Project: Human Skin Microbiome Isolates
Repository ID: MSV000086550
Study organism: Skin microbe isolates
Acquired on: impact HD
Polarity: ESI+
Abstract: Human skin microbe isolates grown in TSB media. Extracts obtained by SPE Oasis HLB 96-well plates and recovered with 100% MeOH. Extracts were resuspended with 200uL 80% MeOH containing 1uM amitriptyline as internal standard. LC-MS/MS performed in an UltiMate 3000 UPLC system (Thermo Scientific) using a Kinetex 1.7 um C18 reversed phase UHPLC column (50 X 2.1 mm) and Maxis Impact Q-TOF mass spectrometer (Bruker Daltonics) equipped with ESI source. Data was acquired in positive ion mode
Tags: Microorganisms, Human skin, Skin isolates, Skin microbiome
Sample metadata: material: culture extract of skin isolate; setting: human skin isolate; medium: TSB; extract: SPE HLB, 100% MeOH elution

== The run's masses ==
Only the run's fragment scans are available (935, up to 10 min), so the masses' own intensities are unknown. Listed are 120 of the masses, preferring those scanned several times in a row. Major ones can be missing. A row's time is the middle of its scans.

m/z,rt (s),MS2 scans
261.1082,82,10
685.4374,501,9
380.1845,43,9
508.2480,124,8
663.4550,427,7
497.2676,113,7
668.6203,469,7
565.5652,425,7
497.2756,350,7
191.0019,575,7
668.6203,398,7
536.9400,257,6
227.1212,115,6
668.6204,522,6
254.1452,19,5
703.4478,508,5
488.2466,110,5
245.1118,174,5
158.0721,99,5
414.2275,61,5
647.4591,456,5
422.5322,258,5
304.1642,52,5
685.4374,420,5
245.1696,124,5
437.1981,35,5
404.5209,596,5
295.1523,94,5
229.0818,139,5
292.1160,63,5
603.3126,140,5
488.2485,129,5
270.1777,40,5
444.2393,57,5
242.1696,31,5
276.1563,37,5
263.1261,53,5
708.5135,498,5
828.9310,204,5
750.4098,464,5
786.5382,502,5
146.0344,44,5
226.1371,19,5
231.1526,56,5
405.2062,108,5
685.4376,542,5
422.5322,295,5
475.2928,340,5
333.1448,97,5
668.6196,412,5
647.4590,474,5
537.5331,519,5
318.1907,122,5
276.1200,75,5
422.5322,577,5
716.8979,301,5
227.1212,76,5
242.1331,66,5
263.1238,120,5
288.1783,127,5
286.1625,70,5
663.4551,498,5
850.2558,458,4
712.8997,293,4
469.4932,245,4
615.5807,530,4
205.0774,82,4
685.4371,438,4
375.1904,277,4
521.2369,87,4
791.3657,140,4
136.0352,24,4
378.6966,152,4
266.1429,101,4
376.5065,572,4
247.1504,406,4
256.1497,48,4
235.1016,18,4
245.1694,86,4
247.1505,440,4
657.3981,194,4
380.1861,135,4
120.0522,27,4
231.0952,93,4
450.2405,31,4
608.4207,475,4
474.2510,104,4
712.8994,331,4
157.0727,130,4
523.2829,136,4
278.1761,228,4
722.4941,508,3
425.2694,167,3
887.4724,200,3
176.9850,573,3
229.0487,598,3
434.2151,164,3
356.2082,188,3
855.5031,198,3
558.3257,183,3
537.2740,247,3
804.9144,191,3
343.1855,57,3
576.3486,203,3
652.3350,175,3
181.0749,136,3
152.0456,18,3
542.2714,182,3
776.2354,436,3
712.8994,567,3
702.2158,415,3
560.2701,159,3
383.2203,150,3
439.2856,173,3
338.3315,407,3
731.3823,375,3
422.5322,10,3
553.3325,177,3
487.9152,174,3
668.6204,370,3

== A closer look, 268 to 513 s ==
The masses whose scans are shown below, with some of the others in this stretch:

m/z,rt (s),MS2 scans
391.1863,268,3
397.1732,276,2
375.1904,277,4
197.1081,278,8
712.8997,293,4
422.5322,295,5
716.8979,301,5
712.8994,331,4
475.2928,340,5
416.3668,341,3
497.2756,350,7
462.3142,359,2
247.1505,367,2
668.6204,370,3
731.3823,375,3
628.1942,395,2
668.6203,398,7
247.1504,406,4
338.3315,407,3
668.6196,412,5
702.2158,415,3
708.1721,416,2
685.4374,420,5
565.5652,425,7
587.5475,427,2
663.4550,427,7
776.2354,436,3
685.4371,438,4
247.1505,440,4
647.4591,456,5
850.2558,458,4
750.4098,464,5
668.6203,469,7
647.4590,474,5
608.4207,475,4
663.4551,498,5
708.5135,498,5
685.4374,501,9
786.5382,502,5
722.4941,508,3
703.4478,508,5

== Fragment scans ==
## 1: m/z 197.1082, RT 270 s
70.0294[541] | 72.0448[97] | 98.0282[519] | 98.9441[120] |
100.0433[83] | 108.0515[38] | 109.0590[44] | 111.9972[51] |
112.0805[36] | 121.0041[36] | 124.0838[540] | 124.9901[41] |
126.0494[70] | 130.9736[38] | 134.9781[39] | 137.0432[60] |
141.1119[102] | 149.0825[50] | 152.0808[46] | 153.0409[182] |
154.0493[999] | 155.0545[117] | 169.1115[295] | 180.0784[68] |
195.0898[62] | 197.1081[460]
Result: Unassigned.

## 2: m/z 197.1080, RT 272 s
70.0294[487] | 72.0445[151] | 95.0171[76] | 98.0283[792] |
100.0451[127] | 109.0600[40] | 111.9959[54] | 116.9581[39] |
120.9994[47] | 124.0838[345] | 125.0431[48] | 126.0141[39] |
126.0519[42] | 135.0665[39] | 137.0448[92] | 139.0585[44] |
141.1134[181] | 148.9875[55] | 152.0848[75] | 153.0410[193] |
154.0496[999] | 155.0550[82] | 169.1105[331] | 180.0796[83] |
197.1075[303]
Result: Not annotated.

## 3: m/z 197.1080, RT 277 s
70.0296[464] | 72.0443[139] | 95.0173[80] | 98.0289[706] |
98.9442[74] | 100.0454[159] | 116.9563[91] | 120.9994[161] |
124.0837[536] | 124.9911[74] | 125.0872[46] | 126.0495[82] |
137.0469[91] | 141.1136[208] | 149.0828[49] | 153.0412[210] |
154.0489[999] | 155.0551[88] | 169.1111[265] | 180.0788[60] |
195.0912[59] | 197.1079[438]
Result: Not annotated.

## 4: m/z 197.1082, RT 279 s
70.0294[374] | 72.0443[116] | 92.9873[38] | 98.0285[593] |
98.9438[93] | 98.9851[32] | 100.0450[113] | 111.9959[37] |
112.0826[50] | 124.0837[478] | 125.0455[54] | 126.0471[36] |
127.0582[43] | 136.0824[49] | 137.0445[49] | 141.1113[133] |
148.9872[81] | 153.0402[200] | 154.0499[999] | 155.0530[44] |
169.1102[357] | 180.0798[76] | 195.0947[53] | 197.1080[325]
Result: Not annotated.

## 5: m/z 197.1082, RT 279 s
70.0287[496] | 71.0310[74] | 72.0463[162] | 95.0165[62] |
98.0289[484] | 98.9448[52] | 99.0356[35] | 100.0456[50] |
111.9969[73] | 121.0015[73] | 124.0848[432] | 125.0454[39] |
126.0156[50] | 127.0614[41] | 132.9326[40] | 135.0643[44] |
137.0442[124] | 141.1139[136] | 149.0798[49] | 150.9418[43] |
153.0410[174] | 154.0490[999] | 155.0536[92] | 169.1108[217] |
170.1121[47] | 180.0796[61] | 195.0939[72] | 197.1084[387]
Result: Not annotated.

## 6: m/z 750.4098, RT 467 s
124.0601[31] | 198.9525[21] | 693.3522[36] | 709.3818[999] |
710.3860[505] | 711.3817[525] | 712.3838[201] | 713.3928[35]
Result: Tentative formulas, best first: C39H60NO13+ 0.08.

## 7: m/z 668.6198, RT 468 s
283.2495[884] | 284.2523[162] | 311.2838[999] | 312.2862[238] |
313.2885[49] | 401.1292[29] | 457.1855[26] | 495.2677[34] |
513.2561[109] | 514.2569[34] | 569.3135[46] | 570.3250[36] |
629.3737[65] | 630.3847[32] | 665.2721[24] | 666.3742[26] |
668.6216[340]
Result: Best ion formula, uncertain: C41H82NO5+. This spectrum alone may not be enough to confirm it.

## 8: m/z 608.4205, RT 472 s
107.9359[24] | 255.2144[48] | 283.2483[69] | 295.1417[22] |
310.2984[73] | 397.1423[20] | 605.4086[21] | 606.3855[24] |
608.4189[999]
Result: Best ion formula, uncertain: C31H64NO6P2+. This scan alone may not settle the call.

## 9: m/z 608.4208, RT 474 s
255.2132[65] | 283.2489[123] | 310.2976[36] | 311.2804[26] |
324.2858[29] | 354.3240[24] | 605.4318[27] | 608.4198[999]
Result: Best ion formula, uncertain: C31H64NO6P2+. This scan alone may not settle the call.

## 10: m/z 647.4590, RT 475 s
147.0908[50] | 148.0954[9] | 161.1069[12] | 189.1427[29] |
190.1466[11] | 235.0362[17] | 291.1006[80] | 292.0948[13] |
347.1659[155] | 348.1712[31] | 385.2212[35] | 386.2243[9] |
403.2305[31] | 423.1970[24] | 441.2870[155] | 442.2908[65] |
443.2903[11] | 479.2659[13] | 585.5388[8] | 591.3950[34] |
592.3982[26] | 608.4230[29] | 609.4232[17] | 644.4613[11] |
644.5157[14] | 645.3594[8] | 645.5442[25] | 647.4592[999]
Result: Losses from the precursor: C4H8 to 591.3950. Low-mass fragments fit 161.1069 C10H13N2+.

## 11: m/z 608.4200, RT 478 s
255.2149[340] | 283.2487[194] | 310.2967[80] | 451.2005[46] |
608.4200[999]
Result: Best ion formula, uncertain: C31H64NO6P2+. This scan alone may not settle the call.

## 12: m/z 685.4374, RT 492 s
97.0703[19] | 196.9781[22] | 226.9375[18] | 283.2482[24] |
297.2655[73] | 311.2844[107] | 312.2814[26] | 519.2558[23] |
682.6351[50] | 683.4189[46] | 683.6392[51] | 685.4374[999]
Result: Ion formula C42H63NaO4P+; adduct and structure open. This ion alone may not settle the call.

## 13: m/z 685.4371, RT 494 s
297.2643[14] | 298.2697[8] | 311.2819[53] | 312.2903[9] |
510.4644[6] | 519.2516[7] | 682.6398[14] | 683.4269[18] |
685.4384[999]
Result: Ion formula C42H63NaO4P+; adduct and structure open. This ion alone may not settle the call.

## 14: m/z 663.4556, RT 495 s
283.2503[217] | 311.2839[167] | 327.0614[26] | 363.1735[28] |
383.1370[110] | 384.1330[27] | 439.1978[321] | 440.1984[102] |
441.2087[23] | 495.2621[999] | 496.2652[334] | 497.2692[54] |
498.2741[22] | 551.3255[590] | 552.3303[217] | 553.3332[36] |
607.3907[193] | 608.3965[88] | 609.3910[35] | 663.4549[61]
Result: Ion formula C42H64O4P+; adduct and structure open. This scan alone may not settle the call.

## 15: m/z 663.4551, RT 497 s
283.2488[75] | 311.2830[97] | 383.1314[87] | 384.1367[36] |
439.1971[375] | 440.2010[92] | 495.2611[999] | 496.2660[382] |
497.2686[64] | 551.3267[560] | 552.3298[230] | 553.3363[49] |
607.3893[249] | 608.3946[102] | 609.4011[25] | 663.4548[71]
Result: Ion formula C42H64O4P+; adduct and structure open. This scan alone may not settle the call.

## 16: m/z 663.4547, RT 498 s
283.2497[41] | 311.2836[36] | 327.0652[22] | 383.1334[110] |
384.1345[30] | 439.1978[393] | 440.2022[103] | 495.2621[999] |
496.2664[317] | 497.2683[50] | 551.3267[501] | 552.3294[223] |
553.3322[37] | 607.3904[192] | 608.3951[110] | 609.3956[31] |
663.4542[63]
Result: Ion formula C42H64O4P+; adduct and structure open. This scan alone may not settle the call.

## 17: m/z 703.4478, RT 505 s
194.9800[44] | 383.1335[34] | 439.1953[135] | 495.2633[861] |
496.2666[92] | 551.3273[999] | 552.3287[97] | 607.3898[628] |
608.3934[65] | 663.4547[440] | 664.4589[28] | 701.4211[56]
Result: Best ion formula, uncertain: C42H65NaO5P+. (p = 0.87).
Assigned peaks:
495.2633: C28H41NaO4P+
663.4547: C42H64O4P+ (HNaO lost)

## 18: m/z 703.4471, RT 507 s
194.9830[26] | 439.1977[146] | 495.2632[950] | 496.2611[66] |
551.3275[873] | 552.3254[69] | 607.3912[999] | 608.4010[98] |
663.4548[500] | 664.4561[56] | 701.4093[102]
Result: Best ion formula, uncertain: C42H65NaO5P+. (p = 0.87).
Assigned peaks:
495.2632: C28H41NaO4P+
607.3912: C38H56O4P+ (C4H9NaO lost)
663.4548: C42H64O4P+ (HNaO lost)

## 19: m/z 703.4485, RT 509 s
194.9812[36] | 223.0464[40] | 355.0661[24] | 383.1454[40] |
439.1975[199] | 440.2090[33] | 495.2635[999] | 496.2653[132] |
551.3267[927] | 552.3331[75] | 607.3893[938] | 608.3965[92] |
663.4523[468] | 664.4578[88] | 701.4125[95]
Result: Best ion formula, uncertain: C42H65NaO5P+. (p = 0.87).
Assigned peaks:
495.2635: C28H41NaO4P+

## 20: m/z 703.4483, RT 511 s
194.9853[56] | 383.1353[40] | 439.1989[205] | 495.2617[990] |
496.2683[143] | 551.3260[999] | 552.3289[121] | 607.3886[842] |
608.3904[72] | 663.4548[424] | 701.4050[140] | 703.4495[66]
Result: Best ion formula, uncertain: C42H65NaO5P+. (p = 0.87).
Assigned peaks:
551.3260: C32H49NaO4P+
607.3886: C36H57NaO4P+ (C6H8O lost)
663.4548: C42H64O4P+ (HNaO lost)
703.4495: precursor

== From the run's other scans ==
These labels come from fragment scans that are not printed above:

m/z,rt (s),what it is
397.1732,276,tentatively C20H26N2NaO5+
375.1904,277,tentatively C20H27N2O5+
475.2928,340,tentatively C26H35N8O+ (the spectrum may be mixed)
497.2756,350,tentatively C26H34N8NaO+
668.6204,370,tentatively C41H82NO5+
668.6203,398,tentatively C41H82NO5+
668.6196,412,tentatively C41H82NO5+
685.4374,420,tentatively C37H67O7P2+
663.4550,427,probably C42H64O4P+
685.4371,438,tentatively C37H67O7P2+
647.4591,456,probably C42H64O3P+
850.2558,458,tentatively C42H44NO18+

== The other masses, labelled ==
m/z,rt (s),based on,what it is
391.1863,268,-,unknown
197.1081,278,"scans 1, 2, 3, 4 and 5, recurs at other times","unknown (perhaps background, or a peak's tail)"
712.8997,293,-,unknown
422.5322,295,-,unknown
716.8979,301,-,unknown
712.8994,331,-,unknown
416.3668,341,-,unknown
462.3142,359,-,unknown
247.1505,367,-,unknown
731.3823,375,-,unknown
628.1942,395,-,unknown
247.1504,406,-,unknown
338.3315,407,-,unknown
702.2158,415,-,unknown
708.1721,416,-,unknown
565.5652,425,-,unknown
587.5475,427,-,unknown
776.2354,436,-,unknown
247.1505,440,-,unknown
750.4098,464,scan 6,unknown
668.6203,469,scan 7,tentatively C41H82NO5+
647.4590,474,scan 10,unknown
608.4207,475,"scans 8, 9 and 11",tentatively C31H64NO6P2+
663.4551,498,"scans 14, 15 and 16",probably C42H64O4P+
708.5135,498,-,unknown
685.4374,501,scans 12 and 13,probably C42H63NaO4P+
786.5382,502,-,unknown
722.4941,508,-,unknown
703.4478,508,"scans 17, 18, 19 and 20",tentatively C42H65NaO5P+